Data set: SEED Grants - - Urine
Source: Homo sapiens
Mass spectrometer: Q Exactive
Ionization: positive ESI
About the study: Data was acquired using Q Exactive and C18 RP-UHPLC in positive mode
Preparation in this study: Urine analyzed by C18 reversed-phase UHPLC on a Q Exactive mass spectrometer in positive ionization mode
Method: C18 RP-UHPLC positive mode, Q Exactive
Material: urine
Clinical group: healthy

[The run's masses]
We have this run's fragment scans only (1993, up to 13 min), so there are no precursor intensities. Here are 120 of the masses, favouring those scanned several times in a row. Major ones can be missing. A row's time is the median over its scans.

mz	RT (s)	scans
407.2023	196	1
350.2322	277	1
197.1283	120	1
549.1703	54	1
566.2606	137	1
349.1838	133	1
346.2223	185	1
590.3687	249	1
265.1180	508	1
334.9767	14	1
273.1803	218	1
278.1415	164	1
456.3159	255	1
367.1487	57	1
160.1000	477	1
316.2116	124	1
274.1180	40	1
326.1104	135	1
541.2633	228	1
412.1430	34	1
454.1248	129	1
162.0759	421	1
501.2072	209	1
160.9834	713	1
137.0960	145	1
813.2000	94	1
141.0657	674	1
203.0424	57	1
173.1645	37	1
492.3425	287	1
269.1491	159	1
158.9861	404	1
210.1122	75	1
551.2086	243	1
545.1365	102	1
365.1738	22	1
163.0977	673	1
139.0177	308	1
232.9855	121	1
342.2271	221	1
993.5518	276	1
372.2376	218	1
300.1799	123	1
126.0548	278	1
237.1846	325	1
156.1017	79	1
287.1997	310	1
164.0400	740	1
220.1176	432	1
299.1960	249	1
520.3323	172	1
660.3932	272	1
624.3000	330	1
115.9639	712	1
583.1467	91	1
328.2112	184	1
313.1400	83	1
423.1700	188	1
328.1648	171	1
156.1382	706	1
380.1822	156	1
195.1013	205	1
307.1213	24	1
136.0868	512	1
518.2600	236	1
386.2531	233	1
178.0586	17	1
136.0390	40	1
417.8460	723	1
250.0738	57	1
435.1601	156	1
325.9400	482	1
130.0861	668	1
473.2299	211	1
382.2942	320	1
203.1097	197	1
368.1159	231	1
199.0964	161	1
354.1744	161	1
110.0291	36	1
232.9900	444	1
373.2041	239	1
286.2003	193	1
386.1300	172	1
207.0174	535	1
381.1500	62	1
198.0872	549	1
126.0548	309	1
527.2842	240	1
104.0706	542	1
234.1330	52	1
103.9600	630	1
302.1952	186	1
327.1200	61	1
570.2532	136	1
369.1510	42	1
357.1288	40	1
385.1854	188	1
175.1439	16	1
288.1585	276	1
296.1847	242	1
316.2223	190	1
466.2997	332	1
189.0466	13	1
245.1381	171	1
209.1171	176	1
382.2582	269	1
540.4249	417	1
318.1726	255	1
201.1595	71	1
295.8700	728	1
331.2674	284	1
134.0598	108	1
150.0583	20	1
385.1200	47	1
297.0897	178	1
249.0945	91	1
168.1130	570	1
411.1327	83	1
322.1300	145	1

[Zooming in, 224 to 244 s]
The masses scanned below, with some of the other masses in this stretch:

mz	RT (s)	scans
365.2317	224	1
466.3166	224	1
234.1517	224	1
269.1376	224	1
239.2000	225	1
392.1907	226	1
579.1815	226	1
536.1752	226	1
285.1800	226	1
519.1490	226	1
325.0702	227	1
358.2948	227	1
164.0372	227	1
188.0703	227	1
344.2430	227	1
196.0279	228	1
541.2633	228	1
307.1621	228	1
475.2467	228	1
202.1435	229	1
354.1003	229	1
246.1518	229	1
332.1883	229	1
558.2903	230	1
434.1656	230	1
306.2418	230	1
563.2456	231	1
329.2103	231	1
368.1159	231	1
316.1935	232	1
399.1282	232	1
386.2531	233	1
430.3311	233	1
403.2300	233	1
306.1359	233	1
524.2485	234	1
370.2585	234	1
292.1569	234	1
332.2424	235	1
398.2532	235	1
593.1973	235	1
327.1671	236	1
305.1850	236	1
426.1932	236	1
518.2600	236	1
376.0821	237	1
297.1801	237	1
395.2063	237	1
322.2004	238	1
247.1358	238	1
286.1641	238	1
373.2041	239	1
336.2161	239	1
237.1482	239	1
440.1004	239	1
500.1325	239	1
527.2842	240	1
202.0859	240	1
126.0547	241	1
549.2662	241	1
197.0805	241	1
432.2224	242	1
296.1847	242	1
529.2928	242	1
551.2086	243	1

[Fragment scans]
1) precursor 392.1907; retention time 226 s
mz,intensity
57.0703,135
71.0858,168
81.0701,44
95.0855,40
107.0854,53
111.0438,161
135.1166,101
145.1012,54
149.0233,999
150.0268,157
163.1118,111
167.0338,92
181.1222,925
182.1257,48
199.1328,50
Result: Ion C17H30NO9+, likely [M+NH4]+ of C17H26O9; structure open.
Fragment ions: m/z 57.0703 C4H9+; m/z 71.0858 C5H11+; m/z 81.0701 C6H9+; m/z 95.0855 C7H11+; m/z 107.0854 C8H11+; m/z 111.0438 C6H7O2+; m/z 135.1166 C10H15+; m/z 145.1012 C11H13+; m/z 149.0233 C8H5O3+; m/z 163.1118 C11H15O+; m/z 167.0338 C8H7O4+; m/z 181.1222 C11H17O2+; m/z 199.1328 C11H19O3+

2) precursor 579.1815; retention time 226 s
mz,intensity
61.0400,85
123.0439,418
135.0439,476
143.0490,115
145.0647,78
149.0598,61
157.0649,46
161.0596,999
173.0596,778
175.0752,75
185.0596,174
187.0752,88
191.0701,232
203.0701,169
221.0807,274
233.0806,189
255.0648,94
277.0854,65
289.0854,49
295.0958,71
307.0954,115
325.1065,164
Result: Candidate ion formulas, none certain: C26H31N2O13+, score 0.57. If C26H31N2O13+: peaks explained: 325.1065 C19H17O5+, 307.0954 C19H15O4+, 295.0958 C18H15O4+, 289.0854 C19H13O3+, 277.0854 C18H13O3+, 255.0648 C15H11O4+, 233.0806 C13H13O4+, 221.0807 C12H13O4+, 203.0701 C12H11O3+, 191.0701 C11H11O3+, 187.0752 C12H11O2+, 185.0596 C12H9O2+, 175.0752 C11H11O2+, 173.0596 C11H9O2+, 161.0596 C10H9O2+, 157.0649 C11H9O+, 149.0598 C9H9O2+, 145.0647 C10H9O+, 143.0490 C10H7O+, 135.0439 C8H7O2+, 123.0439 C7H7O2+.

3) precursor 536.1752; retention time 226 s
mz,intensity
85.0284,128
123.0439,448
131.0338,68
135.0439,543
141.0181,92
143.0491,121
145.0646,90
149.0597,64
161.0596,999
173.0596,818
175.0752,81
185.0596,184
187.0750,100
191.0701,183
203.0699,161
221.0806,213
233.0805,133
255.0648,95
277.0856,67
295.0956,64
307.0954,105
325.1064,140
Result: [M+NH4]+ of C25H26O12; a weak lead is O=C(O)C1OC(Oc2ccc(C3OCC4C(c5ccc6c(c5)OCO6)OCC34)cc2O)C(O)C(O)C1O or something close to it.
Fragment ions: m/z 85.0284 C4H5O2+; m/z 123.0439 C7H7O2+; m/z 131.0338 C5H7O4+; m/z 135.0439 C8H7O2+; m/z 141.0181 C6H5O4+; m/z 143.0491 C10H7O+; m/z 145.0646 C10H9O+; m/z 149.0597 C9H9O2+; m/z 161.0596 C10H9O2+; m/z 173.0596 C11H9O2+; m/z 175.0752 C11H11O2+; m/z 185.0596 C12H9O2+; m/z 187.0750 C12H11O2+; m/z 191.0701 C11H11O3+; m/z 203.0699 C12H11O3+; m/z 221.0806 C12H13O4+; m/z 233.0805 C13H13O4+; m/z 255.0648 C15H11O4+; m/z 277.0856 C18H13O3+; m/z 295.0956 C18H15O4+; m/z 307.0954 C19H15O4+; m/z 325.1064 C19H17O5+
Structure candidates for C25H26O12 [M+NH4]+, most likely first: 39% O=C(O)C1OC(Oc2ccc(C3OCC4C(c5ccc6c(c5)OCO6)OCC34)cc2O)C(O)C(O)C1O; 24% O=C(O)C1OC(Oc2cc(C3OCC4C(c5ccc6c(c5)OCO6)OCC34)ccc2O)C(O)C(O)C1O; 37% not listed

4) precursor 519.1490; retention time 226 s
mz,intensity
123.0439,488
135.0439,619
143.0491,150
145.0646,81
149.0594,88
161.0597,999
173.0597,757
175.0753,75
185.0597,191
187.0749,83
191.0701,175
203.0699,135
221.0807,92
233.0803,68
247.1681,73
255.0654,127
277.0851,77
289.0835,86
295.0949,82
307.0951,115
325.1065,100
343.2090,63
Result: Appears at about the same time as scan 3, and together they fit one molecule, C25H26O12, as [M+NH4]+ there and [M+H]+ here. [M+H]+ of C25H26O12; a weak lead is O=C(O)C1OC(Oc2ccc(C3OCC4C(c5ccc6c(c5)OCO6)OCC34)cc2O)C(O)C(O)C1O or something close to it. Likely class: Lignan glycosides.
Fragment ions: m/z 123.0439 C7H7O2+; m/z 135.0439 C8H7O2+; m/z 143.0491 C10H7O+; m/z 145.0646 C10H9O+; m/z 149.0594 C9H9O2+; m/z 161.0597 C10H9O2+; m/z 173.0597 C11H9O2+; m/z 175.0753 C11H11O2+; m/z 185.0597 C12H9O2+; m/z 187.0749 C12H11O2+; m/z 191.0701 C11H11O3+; m/z 203.0699 C12H11O3+; m/z 221.0807 C12H13O4+; m/z 233.0803 C13H13O4+; m/z 255.0654 C15H11O4+; m/z 277.0851 C18H13O3+; m/z 307.0951 C19H15O4+; m/z 325.1065 C19H17O5+
Structure candidates for C25H26O12 [M+H]+, most likely first: 36% O=C(O)C1OC(Oc2ccc(C3OCC4C(c5ccc6c(c5)OCO6)OCC34)cc2O)C(O)C(O)C1O; 8% O=C(O)C1OC(Oc2cc(C3OCC4C(c5ccc6c(c5)OCO6)OCC34)ccc2O)C(O)C(O)C1O; 56% not listed

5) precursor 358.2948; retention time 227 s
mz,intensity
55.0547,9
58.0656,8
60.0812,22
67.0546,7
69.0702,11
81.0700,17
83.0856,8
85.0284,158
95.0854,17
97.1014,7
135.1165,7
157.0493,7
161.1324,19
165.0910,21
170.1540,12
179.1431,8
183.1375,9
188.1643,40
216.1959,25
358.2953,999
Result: The ion is C20H40NO4+.
Fragment ions: m/z 55.0547 C4H7+; m/z 58.0656 C3H8N+; m/z 60.0812 C3H10N+; m/z 67.0546 C5H7+; m/z 69.0702 C5H9+; m/z 81.0700 C6H9+; m/z 83.0856 C6H11+; m/z 85.0284 C4H5O2+; m/z 95.0854 C7H11+; m/z 97.1014 C7H13+; m/z 135.1165 C10H15+; m/z 157.0493 C7H9O4+; m/z 161.1324 C12H17+; m/z 165.0910 C10H13O2+; m/z 170.1540 C10H20NO+; m/z 179.1431 C12H19O+; m/z 183.1375 C11H19O2+; m/z 188.1643 C10H22NO2+; m/z 216.1959 C12H26NO2+; m/z 358.2953 C20H40NO4+ precursor

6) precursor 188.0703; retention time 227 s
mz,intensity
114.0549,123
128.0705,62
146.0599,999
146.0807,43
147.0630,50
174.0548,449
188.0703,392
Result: The ion is C11H10NO2+.
Fragment ions: m/z 146.0599 C9H8NO+ loss of C2H2O; m/z 174.0548 C10H8NO2+ loss of CH2; m/z 188.0703 C11H10NO2+ precursor

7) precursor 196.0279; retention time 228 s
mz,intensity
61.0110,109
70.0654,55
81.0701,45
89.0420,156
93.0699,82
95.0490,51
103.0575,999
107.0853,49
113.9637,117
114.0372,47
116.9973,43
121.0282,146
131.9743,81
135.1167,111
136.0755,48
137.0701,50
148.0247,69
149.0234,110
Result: Small ions: 70.0654 C4H8N+.

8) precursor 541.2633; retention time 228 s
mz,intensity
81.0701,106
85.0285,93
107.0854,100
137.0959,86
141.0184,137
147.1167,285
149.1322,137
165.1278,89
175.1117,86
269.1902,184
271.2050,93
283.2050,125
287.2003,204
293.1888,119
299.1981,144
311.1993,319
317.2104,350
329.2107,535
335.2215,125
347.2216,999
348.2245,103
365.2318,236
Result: [M+H]+ of C27H40O11; a weak lead is CC12CCC(OC3OC(C(=O)O)C(O)C(O)C3O)CC1CCC1C2C(=O)CC2(C)C1CCC2(O)C(=O)CO or something close to it.
Fragment ions: m/z 81.0701 C6H9+; m/z 85.0285 C4H5O2+; m/z 107.0854 C8H11+; m/z 137.0959 C9H13O+; m/z 141.0184 C6H5O4+; m/z 147.1167 C11H15+; m/z 149.1322 C11H17+; m/z 165.1278 C11H17O+; m/z 175.1117 C12H15O+; m/z 269.1902 C19H25O+; m/z 271.2050 C19H27O+; m/z 283.2050 C20H27O+; m/z 287.2003 C19H27O2+; m/z 293.1888 C21H25O+; m/z 311.1993 C21H27O2+; m/z 317.2104 C20H29O3+; m/z 329.2107 C21H29O3+; m/z 335.2215 C20H31O4+; m/z 347.2216 C21H31O4+; m/z 365.2318 C21H33O5+
Structure candidates for C27H40O11 [M+H]+, most likely first: 33% CC12CCC(OC3OC(C(=O)O)C(O)C(O)C3O)CC1CCC1C2C(=O)CC2(C)C1CCC2(O)C(=O)CO; 23% CC12CCC(O)CC1CCC1C2C(=O)CC2(C)C1CCC2(O)C(=O)COC1OC(C(=O)O)C(O)C(O)C1O; 44% not listed

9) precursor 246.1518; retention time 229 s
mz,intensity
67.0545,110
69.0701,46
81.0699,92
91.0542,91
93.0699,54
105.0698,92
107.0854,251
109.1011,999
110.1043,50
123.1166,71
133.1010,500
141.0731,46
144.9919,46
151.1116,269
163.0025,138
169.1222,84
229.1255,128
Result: The ion is C12H24NO2S+.
Fragment ions: m/z 67.0545 C5H7+; m/z 69.0701 C5H9+; m/z 81.0699 C6H9+; m/z 91.0542 C7H7+; m/z 93.0699 C7H9+; m/z 105.0698 C8H9+; m/z 107.0854 C8H11+; m/z 109.1011 C8H13+; m/z 123.1166 C9H15+; m/z 133.1010 C10H13+; m/z 141.0731 C8H13S+; m/z 151.1116 C10H15O+; m/z 169.1222 C10H17O2+ loss of C2H7NS; m/z 229.1255 C12H21O2S+ loss of NH3

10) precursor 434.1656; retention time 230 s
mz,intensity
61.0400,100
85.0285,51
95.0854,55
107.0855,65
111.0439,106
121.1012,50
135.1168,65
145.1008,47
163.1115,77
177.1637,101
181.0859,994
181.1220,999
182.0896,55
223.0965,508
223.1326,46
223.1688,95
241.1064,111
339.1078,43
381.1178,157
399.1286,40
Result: Ion C18H28NO11+, likely [M+NH4]+ of C18H24O11; structure open.
Fragment ions: m/z 85.0285 C4H5O2+; m/z 95.0854 C7H11+; m/z 107.0855 C8H11+; m/z 111.0439 C6H7O2+; m/z 121.1012 C9H13+; m/z 135.1168 C10H15+; m/z 145.1008 C11H13+; m/z 163.1115 C11H15O+; m/z 177.1637 C13H21+; m/z 181.0859 C10H13O3+; m/z 181.1220 C11H17O2+; m/z 223.0965 C12H15O4+; m/z 223.1326 C13H19O3+; m/z 223.1688 C14H23O2+; m/z 241.1064 C12H17O5+; m/z 339.1078 C16H19O8+; m/z 381.1178 C18H21O9+ loss of 2 H2O + NH3; m/z 399.1286 C18H23O10+ loss of H2O + NH3

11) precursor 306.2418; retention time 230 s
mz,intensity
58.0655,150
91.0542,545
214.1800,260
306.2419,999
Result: The ion is C19H32NO2+.
Fragment ions: m/z 58.0655 C3H8N+; m/z 91.0542 C7H7+; m/z 214.1800 C12H24NO2+ loss of C7H8; m/z 306.2419 C19H32NO2+ precursor

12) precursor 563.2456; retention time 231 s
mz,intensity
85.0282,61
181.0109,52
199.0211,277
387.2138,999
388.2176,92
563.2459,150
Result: Comes out with scan 8, and the two masses fit one molecule, C27H40O11, as [M+H]+ there and [M+Na]+ here. That would make the ion C27H40NaO11+.
Fragment ions: m/z 85.0282 C4H5O2+; m/z 181.0109 C6H6NaO5+; m/z 199.0211 C6H8NaO6+; m/z 387.2138 C21H32NaO5+; m/z 563.2459 C27H40NaO11+ precursor
Structure candidates for C27H40O11 [M+Na]+, most likely first: 17% Tetrahydroaldosterone-3-glucuronide, CC12CCC(OC3OC(C(=O)O)C(O)C(O)C3O)CC1CCC1C2C2CC3(C(O)O2)C(C(=O)CO)CCC13; 12% CC12CCC(O)CC1CCC1C2C(=O)CC2(C)C1CCC2(O)C(=O)COC1OC(C(=O)O)C(O)C(O)C1O; 71% not listed

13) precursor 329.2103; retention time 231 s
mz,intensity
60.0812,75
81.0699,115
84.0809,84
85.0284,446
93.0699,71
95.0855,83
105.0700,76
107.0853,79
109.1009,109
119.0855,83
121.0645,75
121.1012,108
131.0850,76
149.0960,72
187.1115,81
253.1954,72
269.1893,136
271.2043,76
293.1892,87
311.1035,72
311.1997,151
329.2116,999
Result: Level 4: C21H29O3+.
Fragment ions: m/z 81.0699 C6H9+; m/z 85.0284 C4H5O2+; m/z 93.0699 C7H9+; m/z 95.0855 C7H11+; m/z 105.0700 C8H9+; m/z 107.0853 C8H11+; m/z 109.1009 C8H13+; m/z 119.0855 C9H11+; m/z 121.0645 C8H9O+; m/z 121.1012 C9H13+; m/z 131.0850 C10H11+; m/z 149.0960 C10H13O+; m/z 187.1115 C13H15O+; m/z 253.1954 C19H25+ loss of C2H4O3; m/z 269.1893 C19H25O+ loss of C2H4O2; m/z 271.2043 C19H27O+ loss of C2H2O2; m/z 293.1892 C21H25O+ loss of 2 H2O; m/z 311.1997 C21H27O2+ loss of H2O; m/z 329.2116 C21H29O3+ precursor

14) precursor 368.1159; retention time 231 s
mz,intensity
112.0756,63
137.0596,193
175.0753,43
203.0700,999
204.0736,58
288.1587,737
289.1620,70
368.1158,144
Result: Ion C17H22NO6S+, likely [M+H]+ of C17H21NO6S; structure open.
Fragment ions: m/z 112.0756 C6H10NO+; m/z 137.0596 C8H9O2+; m/z 175.0753 C11H11O2+; m/z 203.0700 C12H11O3+; m/z 288.1587 C17H22NO3+ loss of SO3; m/z 368.1158 C17H22NO6S+ precursor
Structure candidates for C17H21NO6S [M+H]+, most likely first: 21% COc1cc(C=CC=CC(=O)N2CCCCC2)ccc1OS(=O)(=O)O (in silico); 79% not listed

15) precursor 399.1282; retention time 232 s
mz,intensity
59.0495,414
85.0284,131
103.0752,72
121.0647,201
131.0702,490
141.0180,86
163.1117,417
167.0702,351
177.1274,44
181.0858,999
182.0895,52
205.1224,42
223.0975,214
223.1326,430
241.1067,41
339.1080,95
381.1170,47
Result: Elutes with scan 10, and together they fit one molecule, C18H24O11, as [M+NH4]+ there and [M+H-H2O]+ here. So this ion is probably C18H23O10+.
Fragment ions: m/z 59.0495 C3H7O+; m/z 85.0284 C4H5O2+; m/z 103.0752 C5H11O2+; m/z 121.0647 C8H9O+; m/z 131.0702 C6H11O3+; m/z 141.0180 C6H5O4+; m/z 163.1117 C11H15O+; m/z 167.0702 C9H11O3+; m/z 177.1274 C12H17O+; m/z 181.0858 C10H13O3+; m/z 205.1224 C13H17O2+; m/z 223.1326 C13H19O3+; m/z 241.1067 C12H17O5+; m/z 339.1080 C16H19O8+ loss of C2H4O2; m/z 381.1170 C18H21O9+ loss of H2O

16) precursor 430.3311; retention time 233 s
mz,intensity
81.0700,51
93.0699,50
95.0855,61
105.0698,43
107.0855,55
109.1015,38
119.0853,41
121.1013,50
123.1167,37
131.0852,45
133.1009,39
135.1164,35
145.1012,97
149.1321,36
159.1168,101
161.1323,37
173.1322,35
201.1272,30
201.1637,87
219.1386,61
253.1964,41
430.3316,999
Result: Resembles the [M+H]+ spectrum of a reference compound (CC(NC1CCC2C3CC=C4CC(O)CCC4(C)C3CCC12C)C(=O)O, m/z 362.2690); the precursor differs by +C5H8. (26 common, 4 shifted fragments) Ion C27H44NO3+, neutral C27H43NO3. The formula is firmer than the structure.
Fragment ions: m/z 81.0700 C6H9+; m/z 93.0699 C7H9+; m/z 95.0855 C7H11+; m/z 105.0698 C8H9+; m/z 107.0855 C8H11+; m/z 109.1015 C8H13+; m/z 119.0853 C9H11+; m/z 121.1013 C9H13+; m/z 123.1167 C9H15+; m/z 131.0852 C10H11+; m/z 133.1009 C10H13+; m/z 135.1164 C10H15+; m/z 145.1012 C11H13+; m/z 149.1321 C11H17+; m/z 159.1168 C12H15+; m/z 161.1323 C12H17+; m/z 173.1322 C13H17+; m/z 201.1637 C15H21+; m/z 430.3316 C27H44NO3+ precursor

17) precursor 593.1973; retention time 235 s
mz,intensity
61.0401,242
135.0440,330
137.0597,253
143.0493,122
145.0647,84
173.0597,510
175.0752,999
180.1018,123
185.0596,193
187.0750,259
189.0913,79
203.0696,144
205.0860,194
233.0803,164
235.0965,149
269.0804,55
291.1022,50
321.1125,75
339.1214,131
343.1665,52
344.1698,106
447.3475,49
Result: Candidate ion formulas, none certain: C27H33N2O13+, score 0.55. If C27H33N2O13+: fragment formulas: 344.1698 C16H26NO7+, 343.1665 C19H23N2O4+, 339.1214 C20H19O5+, 269.0804 C16H13O4+, 235.0965 C13H15O4+, 233.0803 C13H13O4+, 205.0860 C12H13O3+, 203.0696 C12H11O3+, 189.0913 C12H13O2+, 187.0750 C12H11O2+, 185.0596 C12H9O2+, 180.1018 C10H14NO2+, 175.0752 C11H11O2+, 173.0597 C11H9O2+, 145.0647 C10H9O+, 143.0493 C10H7O+, 137.0597 C8H9O2+, 135.0440 C8H7O2+.

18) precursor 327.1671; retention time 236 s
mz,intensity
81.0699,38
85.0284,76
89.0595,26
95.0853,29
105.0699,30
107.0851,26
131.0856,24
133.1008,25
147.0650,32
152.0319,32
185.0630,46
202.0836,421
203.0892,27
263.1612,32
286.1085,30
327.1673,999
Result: Small ions: 133.1008 C10H13+, 131.0856 C10H11+, 107.0851 C8H11+, 105.0699 C8H9+, 95.0853 C7H11+, 89.0595 C4H9O2+, 85.0284 C4H5O2+, 81.0699 C6H9+.

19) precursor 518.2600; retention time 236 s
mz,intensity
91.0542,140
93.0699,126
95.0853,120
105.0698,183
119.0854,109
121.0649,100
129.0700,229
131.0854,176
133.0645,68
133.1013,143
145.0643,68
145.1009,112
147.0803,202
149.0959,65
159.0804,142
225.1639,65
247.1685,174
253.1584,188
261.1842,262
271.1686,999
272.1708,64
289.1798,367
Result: Ion C24H40NO11+, likely [M+NH4]+ of C24H36O11; structure open.
Fragment ions: m/z 91.0542 C7H7+; m/z 93.0699 C7H9+; m/z 95.0853 C7H11+; m/z 105.0698 C8H9+; m/z 119.0854 C9H11+; m/z 121.0649 C8H9O+; m/z 129.0700 C10H9+; m/z 131.0854 C10H11+; m/z 133.0645 C9H9O+; m/z 133.1013 C10H13+; m/z 145.0643 C10H9O+; m/z 145.1009 C11H13+; m/z 147.0803 C10H11O+; m/z 149.0959 C10H13O+; m/z 159.0804 C11H11O+; m/z 225.1639 C17H21+; m/z 247.1685 C16H23O2+; m/z 253.1584 C18H21O+; m/z 261.1842 C17H25O2+; m/z 271.1686 C18H23O2+; m/z 289.1798 C18H25O3+

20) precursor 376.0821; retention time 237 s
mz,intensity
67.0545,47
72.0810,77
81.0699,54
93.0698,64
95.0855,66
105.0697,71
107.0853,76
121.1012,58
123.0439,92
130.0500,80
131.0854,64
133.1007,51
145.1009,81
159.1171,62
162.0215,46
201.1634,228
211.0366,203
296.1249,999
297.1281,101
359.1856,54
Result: Best ion formula, uncertain: C16H19NNaO6S+. This ion alone may not settle the call.
Fragment ions: m/z 67.0545 C5H7+; m/z 72.0810 C4H10N+; m/z 81.0699 C6H9+; m/z 93.0698 C7H9+; m/z 95.0855 C7H11+; m/z 105.0697 C8H9+; m/z 107.0853 C8H11+; m/z 121.1012 C9H13+; m/z 123.0439 C7H7O2+; m/z 130.0500 C5H8NO3+; m/z 131.0854 C10H11+; m/z 133.1007 C10H13+; m/z 145.1009 C11H13+; m/z 159.1171 C12H15+; m/z 162.0215 C5H8NO3S+; m/z 211.0366 C11H8NaO3+; m/z 296.1249 C16H19NNaO3+ loss of SO3

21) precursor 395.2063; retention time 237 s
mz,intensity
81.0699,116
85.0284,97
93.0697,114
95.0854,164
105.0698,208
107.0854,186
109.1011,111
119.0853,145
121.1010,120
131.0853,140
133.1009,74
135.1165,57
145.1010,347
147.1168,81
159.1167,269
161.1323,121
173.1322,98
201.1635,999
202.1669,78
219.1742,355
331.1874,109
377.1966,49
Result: Best ion formula, uncertain: C21H31O7+.
Fragment ions: m/z 81.0699 C6H9+; m/z 85.0284 C4H5O2+; m/z 93.0697 C7H9+; m/z 95.0854 C7H11+; m/z 105.0698 C8H9+; m/z 107.0854 C8H11+; m/z 109.1011 C8H13+; m/z 119.0853 C9H11+; m/z 121.1010 C9H13+; m/z 131.0853 C10H11+; m/z 133.1009 C10H13+; m/z 135.1165 C10H15+; m/z 145.1010 C11H13+; m/z 147.1168 C11H15+; m/z 159.1167 C12H15+; m/z 161.1323 C12H17+; m/z 173.1322 C13H17+; m/z 201.1635 C15H21+; m/z 219.1742 C15H23O+; m/z 377.1966 C21H29O6+ loss of H2O

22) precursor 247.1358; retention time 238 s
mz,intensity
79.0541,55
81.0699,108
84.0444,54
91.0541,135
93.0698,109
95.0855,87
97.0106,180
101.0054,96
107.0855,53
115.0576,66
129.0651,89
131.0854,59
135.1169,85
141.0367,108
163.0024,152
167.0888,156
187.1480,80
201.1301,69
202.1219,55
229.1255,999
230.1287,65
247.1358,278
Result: Best ion formula, uncertain: C12H23O3S+.
Fragment ions: m/z 79.0541 C6H7+; m/z 81.0699 C6H9+; m/z 91.0541 C7H7+; m/z 93.0698 C7H9+; m/z 95.0855 C7H11+; m/z 97.0106 C5H5S+; m/z 101.0054 C4H5OS+; m/z 107.0855 C8H11+; m/z 115.0576 C6H11S+; m/z 131.0854 C10H11+; m/z 135.1169 C10H15+; m/z 167.0888 C10H15S+; m/z 201.1301 C11H21OS+ loss of CH2O2; m/z 229.1255 C12H21O2S+ loss of H2O; m/z 247.1358 C12H23O3S+ precursor

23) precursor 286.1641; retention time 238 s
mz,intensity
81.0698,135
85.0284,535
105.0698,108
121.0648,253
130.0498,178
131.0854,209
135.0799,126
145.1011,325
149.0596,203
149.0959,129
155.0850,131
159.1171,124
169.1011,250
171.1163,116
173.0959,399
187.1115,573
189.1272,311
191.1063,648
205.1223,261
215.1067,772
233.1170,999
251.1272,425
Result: The ion is C14H24NO5+.
Fragment ions: m/z 81.0698 C6H9+; m/z 85.0284 C4H5O2+; m/z 105.0698 C8H9+; m/z 121.0648 C8H9O+; m/z 131.0854 C10H11+; m/z 135.0799 C9H11O+; m/z 145.1011 C11H13+; m/z 149.0596 C9H9O2+; m/z 149.0959 C10H13O+; m/z 155.0850 C12H11+; m/z 159.1171 C12H15+; m/z 169.1011 C13H13+; m/z 171.1163 C13H15+; m/z 173.0959 C12H13O+; m/z 187.1115 C13H15O+; m/z 189.1272 C13H17O+; m/z 191.1063 C12H15O2+; m/z 205.1223 C13H17O2+; m/z 215.1067 C14H15O2+; m/z 233.1170 C14H17O3+ loss of 2 H2O + NH3; m/z 251.1272 C14H19O4+ loss of H2O + NH3

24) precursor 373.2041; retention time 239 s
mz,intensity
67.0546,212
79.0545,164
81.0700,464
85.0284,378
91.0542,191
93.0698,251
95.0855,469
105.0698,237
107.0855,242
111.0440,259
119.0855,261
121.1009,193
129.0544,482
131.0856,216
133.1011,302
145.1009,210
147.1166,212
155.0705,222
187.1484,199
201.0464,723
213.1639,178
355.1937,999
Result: Neutral losses: H2O to 355.1937. Small ions: 155.0705 C8H11O3+, 147.1166 C11H15+, 145.1009 C11H13+, 133.1011 C10H13+, 131.0856 C10H11+, 129.0544 C6H9O3+, 121.1009 C9H13+, 119.0855 C9H11+, 111.0440 C6H7O2+, 107.0855 C8H11+, 105.0698 C8H9+, 95.0855 C7H11+, 93.0698 C7H9+, 91.0542 C7H7+, 85.0284 C4H5O2+, 81.0700 C6H9+, 79.0545 C6H7+, 67.0546 C5H7+.

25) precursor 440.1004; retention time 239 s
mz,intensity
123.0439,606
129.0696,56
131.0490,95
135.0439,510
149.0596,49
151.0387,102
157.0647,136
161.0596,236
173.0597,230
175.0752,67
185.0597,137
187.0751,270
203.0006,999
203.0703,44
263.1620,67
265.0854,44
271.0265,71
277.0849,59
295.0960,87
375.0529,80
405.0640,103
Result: Ion C19H22NO9S+, likely [M+NH4]+ of C19H18O9S; structure open.
Fragment ions: m/z 123.0439 C7H7O2+; m/z 129.0696 C10H9+; m/z 131.0490 C9H7O+; m/z 135.0439 C8H7O2+; m/z 149.0596 C9H9O2+; m/z 151.0387 C8H7O3+; m/z 157.0647 C11H9O+; m/z 161.0596 C10H9O2+; m/z 173.0597 C11H9O2+; m/z 175.0752 C11H11O2+; m/z 185.0597 C12H9O2+; m/z 187.0751 C12H11O2+; m/z 203.0006 C7H7O5S+; m/z 203.0703 C12H11O3+; m/z 265.0854 C17H13O3+; m/z 271.0265 C11H11O6S+; m/z 277.0849 C18H13O3+; m/z 295.0960 C18H15O4+; m/z 375.0529 C18H15O7S+; m/z 405.0640 C19H17O8S+ loss of H2O + NH3
Structure candidates for C19H18O9S [M+NH4]+, most likely first: 6% O=S(=O)(O)Oc1ccc(C2OCC3C(c4ccc5c(c4)OCO5)OCC23)cc1O (in silico); 5% O=S(=O)(O)Oc1cc(C2OCC3C(c4ccc5c(c4)OCO5)OCC23)ccc1O (in silico); 89% not listed

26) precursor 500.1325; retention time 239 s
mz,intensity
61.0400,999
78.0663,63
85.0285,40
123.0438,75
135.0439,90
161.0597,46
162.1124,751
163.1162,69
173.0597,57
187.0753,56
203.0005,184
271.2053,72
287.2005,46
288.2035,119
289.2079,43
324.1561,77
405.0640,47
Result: Small ions: 162.1124 C7H16NO3+, 123.0438 C7H7O2+.

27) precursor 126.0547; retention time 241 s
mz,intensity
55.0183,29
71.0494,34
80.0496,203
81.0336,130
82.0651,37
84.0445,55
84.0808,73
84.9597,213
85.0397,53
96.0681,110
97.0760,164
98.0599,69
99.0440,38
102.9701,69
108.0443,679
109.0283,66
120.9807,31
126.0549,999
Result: The ion is C6H8NO2+. Possibly formed in the source.
Fragment ions: m/z 55.0183 C3H3O+ loss of C3H5NO; m/z 71.0494 C4H7O+ loss of C2HNO; m/z 80.0496 C5H6N+ loss of CH2O2; m/z 81.0336 C5H5O+ loss of CH3NO; m/z 82.0651 C5H8N+ loss of CO2; m/z 84.0445 C4H6NO+ loss of C2H2O; m/z 98.0599 C5H8NO+ loss of CO; m/z 99.0440 C5H7O2+ loss of HCN; m/z 108.0443 C6H6NO+ loss of H2O; m/z 109.0283 C6H5O2+ loss of NH3; m/z 126.0549 C6H8NO2+ precursor

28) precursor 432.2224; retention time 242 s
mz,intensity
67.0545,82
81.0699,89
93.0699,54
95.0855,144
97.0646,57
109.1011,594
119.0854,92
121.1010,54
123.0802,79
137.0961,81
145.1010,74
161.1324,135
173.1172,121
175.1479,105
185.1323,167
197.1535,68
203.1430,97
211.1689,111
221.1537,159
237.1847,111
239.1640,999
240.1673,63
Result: The ion is C20H34NO9+.
Fragment ions: m/z 67.0545 C5H7+; m/z 81.0699 C6H9+; m/z 93.0699 C7H9+; m/z 95.0855 C7H11+; m/z 97.0646 C6H9O+; m/z 109.1011 C8H13+; m/z 119.0854 C9H11+; m/z 121.1010 C9H13+; m/z 123.0802 C8H11O+; m/z 137.0961 C9H13O+; m/z 145.1010 C11H13+; m/z 161.1324 C12H17+; m/z 173.1172 C9H17O3+; m/z 175.1479 C13H19+; m/z 185.1323 C14H17+; m/z 197.1535 C12H21O2+; m/z 203.1430 C14H19O+; m/z 211.1689 C13H23O2+; m/z 221.1537 C14H21O2+; m/z 237.1847 C15H25O2+; m/z 239.1640 C14H23O3+

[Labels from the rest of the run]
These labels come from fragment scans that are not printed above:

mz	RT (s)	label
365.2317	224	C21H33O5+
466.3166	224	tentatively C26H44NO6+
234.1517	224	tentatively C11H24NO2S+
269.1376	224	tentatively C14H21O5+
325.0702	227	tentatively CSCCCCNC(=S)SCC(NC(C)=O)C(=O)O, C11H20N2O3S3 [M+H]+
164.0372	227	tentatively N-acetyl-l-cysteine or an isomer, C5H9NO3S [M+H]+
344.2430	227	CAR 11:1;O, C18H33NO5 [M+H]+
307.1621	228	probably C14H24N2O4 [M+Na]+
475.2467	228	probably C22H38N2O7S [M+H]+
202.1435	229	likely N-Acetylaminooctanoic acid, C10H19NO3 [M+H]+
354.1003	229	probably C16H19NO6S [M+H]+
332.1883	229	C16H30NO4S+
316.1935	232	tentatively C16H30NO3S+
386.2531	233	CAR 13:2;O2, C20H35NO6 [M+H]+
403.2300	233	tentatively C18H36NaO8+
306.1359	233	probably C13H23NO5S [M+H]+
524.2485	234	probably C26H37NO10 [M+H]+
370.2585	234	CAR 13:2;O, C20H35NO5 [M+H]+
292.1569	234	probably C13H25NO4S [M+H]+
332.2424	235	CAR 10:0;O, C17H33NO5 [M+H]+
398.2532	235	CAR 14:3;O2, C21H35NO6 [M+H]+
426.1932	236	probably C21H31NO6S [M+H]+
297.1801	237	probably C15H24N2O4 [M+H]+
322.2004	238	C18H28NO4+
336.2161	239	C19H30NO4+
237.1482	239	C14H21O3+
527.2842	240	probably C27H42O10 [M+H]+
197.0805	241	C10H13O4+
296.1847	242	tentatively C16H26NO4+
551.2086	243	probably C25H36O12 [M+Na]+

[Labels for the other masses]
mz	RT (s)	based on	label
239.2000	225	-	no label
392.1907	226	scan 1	probably C17H26O9 [M+NH4]+
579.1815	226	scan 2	no label
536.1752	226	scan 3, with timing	probably [M+NH4]+ of the molecule that gives 519.1490 (C25H26O12)
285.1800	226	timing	probably [M+H]+ of the molecule that gives 307.1621 (C14H24N2O4)
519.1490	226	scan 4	tentatively O=C(O)C1OC(Oc2ccc(C3OCC4C(c5ccc6c(c5)OCO6)OCC34)cc2O)C(O)C(O)C1O or an isomer, C25H26O12 [M+H]+
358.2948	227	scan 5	C20H40NO4+
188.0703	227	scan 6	C11H10NO2+
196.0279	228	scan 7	no label
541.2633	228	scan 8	tentatively CC12CCC(OC3OC(C(=O)O)C(O)C(O)C3O)CC1CCC1C2C(=O)CC2(C)C1CCC2(O)C(=O)CO or an isomer, C27H40O11 [M+H]+
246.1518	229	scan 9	C12H24NO2S+
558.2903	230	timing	probably [M+NH4]+ of the molecule that gives 541.2633 (C27H40O11)
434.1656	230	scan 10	probably C18H24O11 [M+NH4]+
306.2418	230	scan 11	C19H32NO2+
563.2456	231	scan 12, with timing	probably [M+Na]+ of the molecule that gives 541.2633 (C27H40O11)
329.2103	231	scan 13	C21H29O3+
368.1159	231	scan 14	probably C17H21NO6S [M+H]+
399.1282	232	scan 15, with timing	probably [M+H-H2O]+ of the molecule that gives 434.1656 (C18H24O11)
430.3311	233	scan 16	probably C27H43NO3 [M+H]+
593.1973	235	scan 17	no label
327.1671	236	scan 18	no label
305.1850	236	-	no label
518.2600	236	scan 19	probably C24H36O11 [M+NH4]+
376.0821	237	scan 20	tentatively C16H19NNaO6S+
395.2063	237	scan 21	tentatively C21H31O7+
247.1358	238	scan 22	tentatively C12H23O3S+
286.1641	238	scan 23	C14H24NO5+
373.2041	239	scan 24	no label
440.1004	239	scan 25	probably C19H18O9S [M+NH4]+
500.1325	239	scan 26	no label
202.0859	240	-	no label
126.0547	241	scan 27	C6H8NO2+
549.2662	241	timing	probably [M+Na]+ of the molecule that gives 527.2842 (C27H42O10)
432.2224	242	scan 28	C20H34NO9+
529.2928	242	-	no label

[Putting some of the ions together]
- At 226 s, 2 masses probably come from one molecule, tentatively O=C(O)C1OC(Oc2ccc(C3OCC4C(c5ccc6c(c5)OCO6)OCC34)cc2O)C(O)C(O)C1O or an isomer (C25H26O12): 519.1490 [M+H]+ and 536.1752 [M+NH4]+.
- At 228 s, 3 masses probably come from one molecule, tentatively CC12CCC(OC3OC(C(=O)O)C(O)C(O)C3O)CC1CCC1C2C(=O)CC2(C)C1CCC2(O)C(=O)CO or an isomer (C27H40O11): 541.2633 [M+H]+, 563.2456 [M+Na]+ and 558.2903 [M+NH4]+.
- At 228 s, 2 masses probably come from one molecule, C14H24N2O4: 307.1621 [M+Na]+ and 285.1800 [M+H]+.
- At 230 s, 2 masses probably come from one molecule, C18H24O11: 434.1656 [M+NH4]+ and 399.1282 [M+H-H2O]+.
- At 240 s, 2 masses probably come from one molecule, C27H42O10: 527.2842 [M+H]+ and 549.2662 [M+Na]+.